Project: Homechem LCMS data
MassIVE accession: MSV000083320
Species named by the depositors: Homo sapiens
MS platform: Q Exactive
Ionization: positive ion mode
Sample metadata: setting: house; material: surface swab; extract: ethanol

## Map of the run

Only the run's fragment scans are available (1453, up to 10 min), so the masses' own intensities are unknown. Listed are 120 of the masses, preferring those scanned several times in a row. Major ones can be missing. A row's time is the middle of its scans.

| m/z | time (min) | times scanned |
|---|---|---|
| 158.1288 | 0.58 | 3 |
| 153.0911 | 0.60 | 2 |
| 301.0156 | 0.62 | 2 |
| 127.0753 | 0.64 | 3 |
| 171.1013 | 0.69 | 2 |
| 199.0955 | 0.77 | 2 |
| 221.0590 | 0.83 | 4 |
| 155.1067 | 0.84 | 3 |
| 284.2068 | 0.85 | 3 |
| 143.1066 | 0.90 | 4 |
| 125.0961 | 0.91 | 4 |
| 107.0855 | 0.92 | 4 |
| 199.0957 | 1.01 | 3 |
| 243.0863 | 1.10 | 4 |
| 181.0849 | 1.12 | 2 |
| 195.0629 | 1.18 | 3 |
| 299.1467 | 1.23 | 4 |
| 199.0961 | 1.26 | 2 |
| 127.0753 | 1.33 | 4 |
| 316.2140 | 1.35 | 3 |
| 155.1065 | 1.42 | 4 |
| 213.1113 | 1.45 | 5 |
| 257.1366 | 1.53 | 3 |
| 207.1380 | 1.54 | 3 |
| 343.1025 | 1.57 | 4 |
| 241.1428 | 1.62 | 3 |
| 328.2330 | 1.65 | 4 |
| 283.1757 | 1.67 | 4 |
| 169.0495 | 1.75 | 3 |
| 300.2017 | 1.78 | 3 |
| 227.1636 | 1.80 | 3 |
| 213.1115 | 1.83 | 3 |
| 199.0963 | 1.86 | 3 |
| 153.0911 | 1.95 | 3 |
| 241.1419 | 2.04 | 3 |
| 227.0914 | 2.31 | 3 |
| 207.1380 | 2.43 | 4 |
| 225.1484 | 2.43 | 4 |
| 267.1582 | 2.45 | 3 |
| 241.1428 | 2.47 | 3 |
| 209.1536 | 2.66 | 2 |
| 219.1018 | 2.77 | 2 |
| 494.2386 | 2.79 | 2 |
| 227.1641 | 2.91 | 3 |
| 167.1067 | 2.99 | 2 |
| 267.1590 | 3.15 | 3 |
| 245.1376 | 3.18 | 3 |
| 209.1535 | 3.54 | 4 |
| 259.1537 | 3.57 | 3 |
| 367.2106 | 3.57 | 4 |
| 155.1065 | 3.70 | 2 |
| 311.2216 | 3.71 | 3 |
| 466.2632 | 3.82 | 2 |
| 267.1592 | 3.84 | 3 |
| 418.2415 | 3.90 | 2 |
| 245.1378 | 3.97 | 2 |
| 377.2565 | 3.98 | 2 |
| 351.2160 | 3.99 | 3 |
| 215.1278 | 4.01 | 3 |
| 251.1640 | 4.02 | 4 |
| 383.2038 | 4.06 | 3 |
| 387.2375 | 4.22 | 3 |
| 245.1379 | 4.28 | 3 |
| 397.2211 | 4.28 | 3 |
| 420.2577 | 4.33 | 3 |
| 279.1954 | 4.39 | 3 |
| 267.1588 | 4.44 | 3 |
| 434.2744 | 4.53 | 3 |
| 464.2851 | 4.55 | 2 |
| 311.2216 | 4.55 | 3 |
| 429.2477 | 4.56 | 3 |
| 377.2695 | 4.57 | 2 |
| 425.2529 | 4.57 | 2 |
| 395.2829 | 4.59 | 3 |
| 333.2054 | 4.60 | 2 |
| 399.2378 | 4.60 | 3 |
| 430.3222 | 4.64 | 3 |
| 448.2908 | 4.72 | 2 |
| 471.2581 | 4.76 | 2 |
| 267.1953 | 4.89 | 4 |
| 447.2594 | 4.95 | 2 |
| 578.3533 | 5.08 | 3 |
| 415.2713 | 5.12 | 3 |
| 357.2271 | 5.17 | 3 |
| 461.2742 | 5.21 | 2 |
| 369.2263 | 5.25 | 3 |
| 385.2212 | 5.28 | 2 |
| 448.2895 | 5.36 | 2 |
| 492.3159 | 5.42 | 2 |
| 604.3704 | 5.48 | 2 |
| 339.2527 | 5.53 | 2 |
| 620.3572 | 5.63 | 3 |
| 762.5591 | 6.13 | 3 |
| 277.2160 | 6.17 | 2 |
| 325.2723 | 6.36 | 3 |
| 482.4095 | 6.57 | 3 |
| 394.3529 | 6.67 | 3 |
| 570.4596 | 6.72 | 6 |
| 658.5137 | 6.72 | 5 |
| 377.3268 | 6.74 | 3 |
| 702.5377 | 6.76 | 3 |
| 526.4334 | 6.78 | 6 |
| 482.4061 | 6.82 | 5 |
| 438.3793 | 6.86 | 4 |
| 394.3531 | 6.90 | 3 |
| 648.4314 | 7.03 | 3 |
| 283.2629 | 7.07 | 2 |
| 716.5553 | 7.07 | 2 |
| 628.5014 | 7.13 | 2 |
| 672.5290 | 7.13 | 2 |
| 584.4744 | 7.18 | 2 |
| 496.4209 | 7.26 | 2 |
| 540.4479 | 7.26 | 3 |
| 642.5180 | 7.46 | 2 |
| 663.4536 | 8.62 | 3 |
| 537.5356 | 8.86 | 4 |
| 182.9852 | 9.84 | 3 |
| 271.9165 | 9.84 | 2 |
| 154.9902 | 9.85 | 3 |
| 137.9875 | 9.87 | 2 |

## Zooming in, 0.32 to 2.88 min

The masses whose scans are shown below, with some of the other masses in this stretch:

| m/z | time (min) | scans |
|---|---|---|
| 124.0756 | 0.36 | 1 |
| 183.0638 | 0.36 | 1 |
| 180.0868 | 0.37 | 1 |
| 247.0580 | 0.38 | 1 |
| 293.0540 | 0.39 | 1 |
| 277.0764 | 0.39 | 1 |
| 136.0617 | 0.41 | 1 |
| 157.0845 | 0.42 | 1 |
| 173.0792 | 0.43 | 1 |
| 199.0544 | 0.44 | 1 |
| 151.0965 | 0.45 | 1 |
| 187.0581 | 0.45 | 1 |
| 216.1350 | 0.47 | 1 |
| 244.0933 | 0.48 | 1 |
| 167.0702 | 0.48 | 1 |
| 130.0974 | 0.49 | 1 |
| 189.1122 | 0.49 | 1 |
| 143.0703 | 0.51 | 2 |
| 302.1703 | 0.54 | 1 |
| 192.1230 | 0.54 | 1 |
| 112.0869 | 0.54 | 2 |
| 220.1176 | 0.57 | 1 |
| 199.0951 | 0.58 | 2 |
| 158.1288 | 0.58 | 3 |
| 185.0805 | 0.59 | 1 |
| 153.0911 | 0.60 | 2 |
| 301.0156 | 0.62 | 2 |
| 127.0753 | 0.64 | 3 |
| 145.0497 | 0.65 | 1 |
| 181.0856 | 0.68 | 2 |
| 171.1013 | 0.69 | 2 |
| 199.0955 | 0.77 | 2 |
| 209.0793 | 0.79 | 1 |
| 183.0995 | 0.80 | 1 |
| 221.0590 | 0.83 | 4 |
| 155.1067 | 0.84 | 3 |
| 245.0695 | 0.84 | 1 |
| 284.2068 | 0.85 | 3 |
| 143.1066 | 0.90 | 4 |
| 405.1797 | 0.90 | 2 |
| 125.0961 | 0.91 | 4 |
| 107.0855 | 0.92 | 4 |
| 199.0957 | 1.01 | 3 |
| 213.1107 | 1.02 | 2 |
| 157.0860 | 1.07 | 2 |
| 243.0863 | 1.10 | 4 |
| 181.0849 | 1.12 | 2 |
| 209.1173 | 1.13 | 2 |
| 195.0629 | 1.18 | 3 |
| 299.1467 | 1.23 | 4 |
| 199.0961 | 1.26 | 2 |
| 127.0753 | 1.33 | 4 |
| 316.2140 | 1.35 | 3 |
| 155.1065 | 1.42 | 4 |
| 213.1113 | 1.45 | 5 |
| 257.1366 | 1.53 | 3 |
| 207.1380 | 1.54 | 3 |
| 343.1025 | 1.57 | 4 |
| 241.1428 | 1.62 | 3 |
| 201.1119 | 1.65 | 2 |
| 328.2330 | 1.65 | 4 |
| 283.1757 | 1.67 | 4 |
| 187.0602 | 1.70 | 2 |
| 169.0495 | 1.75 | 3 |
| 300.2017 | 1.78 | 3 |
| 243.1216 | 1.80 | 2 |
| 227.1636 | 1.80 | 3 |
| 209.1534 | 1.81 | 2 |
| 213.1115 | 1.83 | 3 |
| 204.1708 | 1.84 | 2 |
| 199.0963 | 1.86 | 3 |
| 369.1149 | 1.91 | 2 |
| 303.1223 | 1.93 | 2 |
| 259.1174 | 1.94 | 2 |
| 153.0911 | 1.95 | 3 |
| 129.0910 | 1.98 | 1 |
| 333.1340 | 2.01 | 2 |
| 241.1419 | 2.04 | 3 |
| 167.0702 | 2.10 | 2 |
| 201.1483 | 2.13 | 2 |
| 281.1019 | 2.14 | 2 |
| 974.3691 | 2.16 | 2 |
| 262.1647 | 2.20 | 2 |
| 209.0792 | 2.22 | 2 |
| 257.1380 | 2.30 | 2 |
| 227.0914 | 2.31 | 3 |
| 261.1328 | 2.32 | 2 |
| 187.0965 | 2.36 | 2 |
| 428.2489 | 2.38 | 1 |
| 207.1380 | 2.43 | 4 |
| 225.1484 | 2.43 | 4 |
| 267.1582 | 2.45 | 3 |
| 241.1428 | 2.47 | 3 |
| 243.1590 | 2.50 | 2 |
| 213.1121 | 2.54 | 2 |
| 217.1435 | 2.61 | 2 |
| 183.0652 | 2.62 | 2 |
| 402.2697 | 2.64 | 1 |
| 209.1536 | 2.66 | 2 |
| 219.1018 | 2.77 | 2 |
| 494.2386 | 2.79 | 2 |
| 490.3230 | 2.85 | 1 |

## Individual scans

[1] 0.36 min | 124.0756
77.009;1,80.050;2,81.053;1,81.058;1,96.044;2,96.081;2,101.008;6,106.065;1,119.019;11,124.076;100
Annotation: Ion C7H10NO+, likely [M+H]+ of C7H9NO; structure open.

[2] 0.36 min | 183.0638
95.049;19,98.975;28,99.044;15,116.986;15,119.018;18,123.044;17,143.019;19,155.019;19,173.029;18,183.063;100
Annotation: By mass alone: 123.044 C7H7O2+, 99.044 C5H7O2+, 95.049 C6H7O+.

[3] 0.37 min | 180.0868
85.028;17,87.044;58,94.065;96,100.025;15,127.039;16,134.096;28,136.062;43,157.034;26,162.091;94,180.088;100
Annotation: Ion formula C6H14NO5+; adduct and structure open. This scan alone may not settle the call.

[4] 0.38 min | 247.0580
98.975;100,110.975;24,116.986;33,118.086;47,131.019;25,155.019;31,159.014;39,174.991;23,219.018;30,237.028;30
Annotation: By mass alone: 118.086 C5H12NO2+.

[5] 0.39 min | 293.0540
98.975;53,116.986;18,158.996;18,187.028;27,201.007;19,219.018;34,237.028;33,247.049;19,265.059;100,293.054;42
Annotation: Likely calcium adduct ion: CaC9H17O8+. Confidence 0.96.

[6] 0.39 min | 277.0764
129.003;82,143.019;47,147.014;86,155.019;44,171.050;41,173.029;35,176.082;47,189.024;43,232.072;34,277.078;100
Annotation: Unassigned.

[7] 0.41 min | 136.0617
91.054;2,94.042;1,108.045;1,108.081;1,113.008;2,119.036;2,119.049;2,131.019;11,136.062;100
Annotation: Ion formula C5H6N5+; adduct and structure open.

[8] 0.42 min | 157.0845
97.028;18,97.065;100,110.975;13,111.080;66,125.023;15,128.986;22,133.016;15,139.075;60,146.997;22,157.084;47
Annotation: By mass alone: 111.080 C7H11O+, 97.065 C6H9O+, 97.028 C5H5O2+.

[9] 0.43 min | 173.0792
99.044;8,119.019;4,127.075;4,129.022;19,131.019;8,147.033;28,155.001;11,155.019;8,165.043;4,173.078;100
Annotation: By mass alone: 127.075 C7H11O2+, 99.044 C5H7O2+.

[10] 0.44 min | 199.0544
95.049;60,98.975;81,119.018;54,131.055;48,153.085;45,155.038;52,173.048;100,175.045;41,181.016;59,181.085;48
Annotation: By mass alone: 95.049 C6H7O+.

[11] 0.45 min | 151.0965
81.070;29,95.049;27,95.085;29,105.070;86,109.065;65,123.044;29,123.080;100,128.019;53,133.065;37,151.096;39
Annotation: Tentative composition C6H15O4+. Much of the strong signal is not assigned to this ion.

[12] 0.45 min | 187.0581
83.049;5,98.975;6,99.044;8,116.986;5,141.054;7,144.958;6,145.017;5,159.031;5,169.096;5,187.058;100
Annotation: Ion formula C6H12NaO5+; adduct and structure open. Another ion of the same compound would help confirm this.

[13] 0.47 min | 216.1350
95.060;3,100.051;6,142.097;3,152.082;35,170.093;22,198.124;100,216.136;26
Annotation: Ion C9H18N3O3+, likely [M+H]+ of C9H17N3O3; structure open. This scan alone may not settle the call. Confidence 0.70.
Peaks: 216.136 precursor; 198.124 C9H16N3O2+; 170.093 C7H12N3O2+; 152.082 C7H10N3O+; 100.051 C3H6N3O+

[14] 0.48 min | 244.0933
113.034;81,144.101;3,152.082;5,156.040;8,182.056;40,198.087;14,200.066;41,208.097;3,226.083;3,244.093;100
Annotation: Tentative composition C9H14N3O5+. This scan alone may not settle the call. Confidence 0.74.
Peaks: 244.093 precursor; 200.066 C7H10N3O4+; 198.087 C8H12N3O3+; 182.056 C7H8N3O3+; 156.040 C5H6N3O3+; 152.082 C7H10N3O+; 113.034 C4H5N2O2+

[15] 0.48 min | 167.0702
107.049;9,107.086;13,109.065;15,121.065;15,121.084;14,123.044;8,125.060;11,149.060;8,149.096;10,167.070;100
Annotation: Precursor loses H2O to 149.060, C2H2O to 125.060, CH2O2 to 121.065, C2H4O2 to 107.049. By mass alone: 125.060 C7H9O2+, 123.044 C7H7O2+, 121.065 C8H9O+, 109.065 C7H9O+, 107.086 C8H11+, 107.049 C7H7O+.

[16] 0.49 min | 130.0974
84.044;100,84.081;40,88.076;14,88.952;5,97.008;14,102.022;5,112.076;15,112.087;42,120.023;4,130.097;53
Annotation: Ion C5H12N3O+, likely [M+H]+ of C5H11N3O; structure open. Confidence 0.76.
Peaks: 130.097 precursor; 112.087 C5H10N3+; 88.076 C4H10NO+; 84.044 C4H6NO+

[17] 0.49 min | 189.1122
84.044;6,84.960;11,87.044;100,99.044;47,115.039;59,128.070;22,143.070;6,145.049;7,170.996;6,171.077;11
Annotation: Ion C9H17O4+, likely [M+H]+ of C9H16O4; structure open. Confidence 0.77.
Candidates for C9H16O4 [M+H]+, with the chance of each: Diethyl glutarate, CCOC(=O)CCCC(=O)OCC, p=0.18; 5-butoxy-5-oxopentanoic acid, CCCCOC(=O)CCCC(=O)O, p=0.04; none of these, p=0.78
Peaks: 145.049 C6H9O4+; 143.070 C7H11O3+; 115.039 C5H7O3+; 99.044 C5H7O2+; 87.044 C4H7O2+

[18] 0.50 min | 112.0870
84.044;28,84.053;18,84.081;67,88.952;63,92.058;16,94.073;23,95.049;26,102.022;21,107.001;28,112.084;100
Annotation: Comes out with scan 16, and together they fit one molecule, C5H11N3O, as [M+H]+ there and [M+H-H2O]+ here. That would make the ion C5H10N3+.

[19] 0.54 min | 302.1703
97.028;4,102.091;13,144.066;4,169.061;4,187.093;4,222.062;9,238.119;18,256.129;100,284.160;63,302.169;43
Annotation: Best formula C13H23N3O5 as [M+H]+; not identified further.
Peaks: 302.169 precursor; 284.160 C13H22N3O4+; 256.129 C11H18N3O4+; 238.119 C11H16N3O3+; 102.091 C5H12NO+

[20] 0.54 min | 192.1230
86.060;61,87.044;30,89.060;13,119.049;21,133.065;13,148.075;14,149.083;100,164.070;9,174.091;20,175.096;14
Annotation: Ion formula C8H18NO4+; adduct and structure open.

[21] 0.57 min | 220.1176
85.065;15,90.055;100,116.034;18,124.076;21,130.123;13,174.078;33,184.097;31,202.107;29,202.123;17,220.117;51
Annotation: [M+H]+ of C9H17NO5, probably pantothenic acid, CC(C)(CO)C(O)C(=O)NCCC(=O)O. Confidence 0.89. Likely class: Organooxygen compounds.
Candidates for C9H17NO5 [M+H]+, with the chance of each: pantothenic acid, CC(C)(CO)C(O)C(=O)NCCC(=O)O, p=0.89; none of these, p=0.11
Peaks: 220.117 precursor; 202.107 C9H16NO4+; 184.097 C9H14NO3+; 130.123 C7H16NO+; 124.076 C7H10NO+; 116.034 C4H6NO3+ from *C(=O)NCCC(=O)O; 90.055 C3H8NO2+; 85.065 C5H9O+

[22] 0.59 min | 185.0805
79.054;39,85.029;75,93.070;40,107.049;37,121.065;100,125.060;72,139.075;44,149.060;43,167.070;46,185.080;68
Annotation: Ion formula C9H13O4+; adduct and structure open. Confidence 0.94.
Peaks: 185.080 precursor; 167.070 C9H11O3+; 149.060 C9H9O2+; 139.075 C8H11O2+; 125.060 C7H9O2+; 121.065 C8H9O+; 107.049 C7H7O+; 93.070 C7H9+; 85.029 C4H5O2+; 79.054 C6H7+

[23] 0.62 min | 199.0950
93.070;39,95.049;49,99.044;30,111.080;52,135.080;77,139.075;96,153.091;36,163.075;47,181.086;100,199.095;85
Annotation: By mass alone: 153.091 C9H13O2+, 111.080 C7H11O+, 99.044 C5H7O2+, 95.049 C6H7O+, 93.070 C7H9+.

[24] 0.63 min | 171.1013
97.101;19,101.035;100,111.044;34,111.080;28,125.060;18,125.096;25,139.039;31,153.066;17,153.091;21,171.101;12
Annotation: Ion C9H15O3+, likely [M+H]+ of C9H14O3; structure open. Confidence 0.87.
Candidates for C9H14O3 [M+H]+, with the chance of each: 4-hydroxybut-2-enyl 2-methylbut-2-enoate, CC=C(C)C(=O)OCC=CCO, p=0.16; 4-hydroxybut-2-enyl 3-methylbut-2-enoate, CC(C)=CC(=O)OCC=CCO, p=0.06; none of these, p=0.78
Peaks: 171.101 precursor; 153.091 C9H13O2+; 125.060 C7H9O2+; 111.080 C7H11O+; 111.044 C6H7O2+; 97.101 C7H13+

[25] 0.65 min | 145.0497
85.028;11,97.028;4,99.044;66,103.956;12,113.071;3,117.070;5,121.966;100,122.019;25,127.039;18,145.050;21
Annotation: Ion formula C6H9O4+; adduct and structure open. Much of the strong signal is not assigned to this ion.

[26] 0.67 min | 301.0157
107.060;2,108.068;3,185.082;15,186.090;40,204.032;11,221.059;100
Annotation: Precursor loses SO3 to 221.059. Ranked ion formulas (unconfirmed): C10H10ClN4O3S+, score 0.39.

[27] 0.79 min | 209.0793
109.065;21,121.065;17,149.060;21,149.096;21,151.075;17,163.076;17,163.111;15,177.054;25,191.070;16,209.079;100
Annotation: Ion C9H14NaO4+, likely [M+Na]+ of C9H14O4; structure open. Another ion of the same compound would help confirm this. Confidence 0.87.
Peaks: 209.079 precursor; 151.075 C9H11O2+; 149.060 C9H9O2+; 121.065 C8H9O+; 109.065 C7H9O+

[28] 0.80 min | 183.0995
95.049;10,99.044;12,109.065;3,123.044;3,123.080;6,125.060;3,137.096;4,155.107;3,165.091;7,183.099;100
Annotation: By mass alone: 137.096 C9H13O+, 125.060 C7H9O2+, 123.044 C7H7O2+, 109.065 C7H9O+.

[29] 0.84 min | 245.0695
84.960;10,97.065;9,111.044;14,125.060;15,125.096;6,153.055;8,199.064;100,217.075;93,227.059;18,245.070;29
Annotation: Likely metal adduct ion. Confidence 0.85.

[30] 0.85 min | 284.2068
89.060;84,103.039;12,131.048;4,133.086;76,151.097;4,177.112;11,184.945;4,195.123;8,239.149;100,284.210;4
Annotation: Tentatively 3,6,9,12,15-Pentaoxaheptadecan-1-ol, CCOCCOCCOCCOCCOCCO (C12H26O6, [M+NH4]+). Confidence 0.54. Likely class: Organooxygen compounds.
Candidates for C12H26O6 [M+NH4]+, with the chance of each: 3,6,9,12,15-Pentaoxaheptadecan-1-ol, CCOCCOCCOCCOCCOCCO, p=0.54; none of these, p=0.46
Peaks: 284.210 precursor; 239.149 C10H23O6+; 195.123 C8H19O5+; 151.097 C6H15O4+; 133.086 C6H13O3+; 103.039 C4H7O3+; 89.060 C4H9O2+

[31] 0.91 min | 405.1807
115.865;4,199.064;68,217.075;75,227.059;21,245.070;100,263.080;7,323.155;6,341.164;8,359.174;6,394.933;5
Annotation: Ranked ion formulas (unconfirmed): C15H35O8P2+, score 0.19; C16H29N4O6S+, score 0.11.

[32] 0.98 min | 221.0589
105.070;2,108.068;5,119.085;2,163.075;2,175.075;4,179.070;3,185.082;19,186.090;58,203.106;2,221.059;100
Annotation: Ion C10H10ClN4+, likely [M+H]+ of C10H9ClN4; structure open. This scan alone may not settle the call. Confidence 0.78.
Peaks: 221.059 precursor; 186.090 C10H10N4+•; 185.082 C10H9N4+; 105.070 C8H9+

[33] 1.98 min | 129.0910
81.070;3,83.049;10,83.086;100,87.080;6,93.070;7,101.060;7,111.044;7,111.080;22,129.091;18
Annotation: Ion C7H13O2+, likely [M+H]+ of C7H12O2; structure open. Confidence 0.96. Likely class: Lactones.
Peaks: 129.091 precursor; 111.080 C7H11O+; 101.060 C5H9O2+; 93.070 C7H9+; 87.080 C5H11O+; 83.086 C6H11+; 83.049 C5H7O+

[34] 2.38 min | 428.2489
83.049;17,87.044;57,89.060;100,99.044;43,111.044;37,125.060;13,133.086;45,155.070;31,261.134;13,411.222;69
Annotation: Ion C18H38NO10+, likely [M+NH4]+ of C18H34O10; structure open. Confidence 0.98.
Peaks: 411.222 C18H35O10+; 155.070 C8H11O3+; 133.086 C6H13O3+; 125.060 C7H9O2+; 111.044 C6H7O2+; 99.044 C5H7O2+; 89.060 C4H9O2+; 87.044 C4H7O2+; 83.049 C5H7O+

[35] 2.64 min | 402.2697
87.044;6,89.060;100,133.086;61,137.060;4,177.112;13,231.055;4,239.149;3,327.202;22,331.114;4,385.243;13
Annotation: Ion C17H40NO9+, likely [M+NH4]+ of C17H36O9; structure open. Confidence 0.95. Likely class: Organooxygen compounds.
Candidates for C17H36O9 [M+NH4]+, with the chance of each: COCCOCCOCCOCCOCCOCCOCCOCCO, p=0.23; OCCOCCOCCOCCCOCCOCCOCCOCCO (in silico), p=0.06; OCCOCCOCCCOCCOCCOCCOCCOCCO (in silico), p=0.03; none of these, p=0.68
Peaks: 385.243 C17H37O9+; 327.202 C14H31O8+; 177.112 C8H17O4+; 137.060 C8H9O2+; 133.086 C6H13O3+; 89.060 C4H9O2+; 87.044 C4H7O2+

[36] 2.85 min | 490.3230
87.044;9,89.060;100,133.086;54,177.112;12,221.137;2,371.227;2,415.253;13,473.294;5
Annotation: Ion C21H48NO11+, likely [M+NH4]+ of C21H44O11; structure open. Confidence 0.98. Likely class: Organooxygen compounds.
Peaks: 473.294 C21H45O11+; 415.253 C18H39O10+; 177.112 C8H17O4+; 133.086 C6H13O3+; 89.060 C4H9O2+; 87.044 C4H7O2+

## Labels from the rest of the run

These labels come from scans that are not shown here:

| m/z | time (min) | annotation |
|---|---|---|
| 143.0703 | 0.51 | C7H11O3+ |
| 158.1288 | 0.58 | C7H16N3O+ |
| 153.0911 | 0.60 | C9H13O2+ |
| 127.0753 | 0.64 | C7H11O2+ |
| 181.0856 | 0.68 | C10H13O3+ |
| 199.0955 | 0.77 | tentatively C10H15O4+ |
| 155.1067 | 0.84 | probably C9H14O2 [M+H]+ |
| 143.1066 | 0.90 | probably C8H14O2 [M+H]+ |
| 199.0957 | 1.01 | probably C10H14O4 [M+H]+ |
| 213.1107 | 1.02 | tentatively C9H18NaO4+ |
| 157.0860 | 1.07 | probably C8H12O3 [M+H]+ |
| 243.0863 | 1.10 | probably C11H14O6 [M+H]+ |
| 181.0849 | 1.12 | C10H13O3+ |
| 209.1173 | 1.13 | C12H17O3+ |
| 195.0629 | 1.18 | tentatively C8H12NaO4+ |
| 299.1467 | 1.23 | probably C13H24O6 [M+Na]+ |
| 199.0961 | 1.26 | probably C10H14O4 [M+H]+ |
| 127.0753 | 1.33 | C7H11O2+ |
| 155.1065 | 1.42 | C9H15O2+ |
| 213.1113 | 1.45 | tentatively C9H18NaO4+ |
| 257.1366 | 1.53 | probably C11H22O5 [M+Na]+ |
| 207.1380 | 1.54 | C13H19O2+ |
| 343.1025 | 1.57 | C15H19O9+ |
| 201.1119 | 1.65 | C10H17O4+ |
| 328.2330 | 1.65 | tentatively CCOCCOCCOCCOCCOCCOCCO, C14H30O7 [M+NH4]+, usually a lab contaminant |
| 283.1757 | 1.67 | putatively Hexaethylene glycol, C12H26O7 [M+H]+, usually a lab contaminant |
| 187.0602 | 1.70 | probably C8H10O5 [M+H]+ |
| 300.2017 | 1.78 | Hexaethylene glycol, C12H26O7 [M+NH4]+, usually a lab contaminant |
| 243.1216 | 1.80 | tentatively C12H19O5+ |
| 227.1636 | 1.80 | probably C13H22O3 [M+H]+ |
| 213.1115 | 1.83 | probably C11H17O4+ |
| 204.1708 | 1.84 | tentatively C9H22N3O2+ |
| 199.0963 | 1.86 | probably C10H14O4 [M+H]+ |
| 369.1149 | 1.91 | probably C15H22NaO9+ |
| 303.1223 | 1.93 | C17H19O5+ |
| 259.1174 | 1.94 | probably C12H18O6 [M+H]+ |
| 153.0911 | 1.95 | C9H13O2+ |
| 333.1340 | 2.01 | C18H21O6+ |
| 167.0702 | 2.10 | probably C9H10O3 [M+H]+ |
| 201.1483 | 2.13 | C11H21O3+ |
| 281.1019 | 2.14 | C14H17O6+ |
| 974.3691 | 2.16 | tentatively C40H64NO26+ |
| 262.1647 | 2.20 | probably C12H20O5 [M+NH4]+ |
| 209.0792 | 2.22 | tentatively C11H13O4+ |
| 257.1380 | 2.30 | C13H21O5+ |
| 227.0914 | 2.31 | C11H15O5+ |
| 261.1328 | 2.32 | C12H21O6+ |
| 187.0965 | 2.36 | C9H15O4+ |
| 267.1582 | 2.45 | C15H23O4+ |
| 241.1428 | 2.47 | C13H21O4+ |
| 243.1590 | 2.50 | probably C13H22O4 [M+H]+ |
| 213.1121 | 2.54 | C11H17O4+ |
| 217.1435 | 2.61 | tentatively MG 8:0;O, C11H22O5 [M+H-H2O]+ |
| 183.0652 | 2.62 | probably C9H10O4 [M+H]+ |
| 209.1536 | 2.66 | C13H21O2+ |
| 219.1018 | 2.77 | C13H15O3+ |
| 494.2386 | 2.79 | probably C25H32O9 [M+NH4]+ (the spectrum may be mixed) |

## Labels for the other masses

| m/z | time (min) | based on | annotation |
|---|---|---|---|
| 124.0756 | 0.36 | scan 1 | probably C7H9NO [M+H]+ |
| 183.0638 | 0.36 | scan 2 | not assigned |
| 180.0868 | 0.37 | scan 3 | probably C6H14NO5+ |
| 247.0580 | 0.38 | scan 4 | not assigned |
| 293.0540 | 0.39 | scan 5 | probably a calcium adduct ion |
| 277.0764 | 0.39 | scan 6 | not assigned |
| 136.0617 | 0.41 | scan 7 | probably C5H6N5+ |
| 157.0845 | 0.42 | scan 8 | not assigned |
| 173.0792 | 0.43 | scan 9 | not assigned |
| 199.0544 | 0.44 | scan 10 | not assigned |
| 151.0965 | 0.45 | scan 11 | tentatively C6H15O4+ (the spectrum may be mixed) |
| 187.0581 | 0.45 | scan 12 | probably C6H12NaO5+ |
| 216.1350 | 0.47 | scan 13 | probably C9H17N3O3 [M+H]+ |
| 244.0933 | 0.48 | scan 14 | tentatively C9H14N3O5+ |
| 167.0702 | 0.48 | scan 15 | not assigned |
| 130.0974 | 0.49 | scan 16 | probably C5H11N3O [M+H]+ |
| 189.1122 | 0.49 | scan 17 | probably C9H16O4 [M+H]+ |
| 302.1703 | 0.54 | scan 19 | probably C13H23N3O5 [M+H]+ |
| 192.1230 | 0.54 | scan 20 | probably C8H18NO4+ |
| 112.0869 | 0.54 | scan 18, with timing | probably [M+H-H2O]+ of the molecule that gives 130.0974 (C5H11N3O) |
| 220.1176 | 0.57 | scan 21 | likely pantothenic acid, C9H17NO5 [M+H]+ |
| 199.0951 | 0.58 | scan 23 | not assigned |
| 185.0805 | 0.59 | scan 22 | C9H13O4+ |
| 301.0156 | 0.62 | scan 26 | not assigned |
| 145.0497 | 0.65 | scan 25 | probably C6H9O4+ (the spectrum may be mixed) |
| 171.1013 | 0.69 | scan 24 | probably C9H14O3 [M+H]+ |
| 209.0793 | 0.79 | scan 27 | probably C9H14O4 [M+Na]+ |
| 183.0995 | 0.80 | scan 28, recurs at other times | not assigned (perhaps background, or a peak's tail) |
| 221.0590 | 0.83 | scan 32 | probably C10H9ClN4 [M+H]+ |
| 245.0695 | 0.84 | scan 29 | probably a metal adduct ion |
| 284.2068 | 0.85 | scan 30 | tentatively 3,6,9,12,15-Pentaoxaheptadecan-1-ol, C12H26O6 [M+NH4]+, usually a lab contaminant |
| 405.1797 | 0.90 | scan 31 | not assigned |
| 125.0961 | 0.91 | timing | probably [M+H-H2O]+ of the molecule that gives 143.1066 (C8H14O2) |
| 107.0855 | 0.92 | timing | probably [M+H-2H2O]+ of the molecule that gives 143.1066 (C8H14O2) |
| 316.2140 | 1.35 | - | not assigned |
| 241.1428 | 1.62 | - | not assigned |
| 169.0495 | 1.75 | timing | probably [M+H-H2O]+ of the molecule that gives 187.0602 (C8H10O5) |
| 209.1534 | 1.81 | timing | probably [M+H-H2O]+ of the molecule that gives 227.1636 (C13H22O3) |
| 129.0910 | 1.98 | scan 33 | probably C7H12O2 [M+H]+ |
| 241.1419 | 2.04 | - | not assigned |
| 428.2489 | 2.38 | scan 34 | probably C18H34O10 [M+NH4]+, in a PEG-type series, so probably a contaminant |
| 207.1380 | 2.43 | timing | probably [M+H-2H2O]+ of the molecule that gives 243.1590 (C13H22O4) |
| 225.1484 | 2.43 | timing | probably [M+H-H2O]+ of the molecule that gives 243.1590 (C13H22O4) |
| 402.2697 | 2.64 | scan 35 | probably C17H36O9 [M+NH4]+ |
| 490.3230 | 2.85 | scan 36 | probably C21H44O11 [M+NH4]+ |

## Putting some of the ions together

- At 0.49 min, 2 masses probably come from one molecule, C5H11N3O: 130.0974 [M+H]+ and 112.0869 [M+H-H2O]+.
- At 0.90 min, 3 masses probably come from one molecule, C8H14O2: 143.1066 [M+H]+, 125.0961 [M+H-H2O]+ and 107.0855 [M+H-2H2O]+.
- At 1.70 min, 2 masses probably come from one molecule, C8H10O5: 187.0602 [M+H]+ and 169.0495 [M+H-H2O]+.
- At 1.80 min, 2 masses probably come from one molecule, C13H22O3: 227.1636 [M+H]+ and 209.1534 [M+H-H2O]+.
- At 2.50 min, 3 masses probably come from one molecule, C13H22O4: 243.1590 [M+H]+, 225.1484 [M+H-H2O]+ and 207.1380 [M+H-2H2O]+.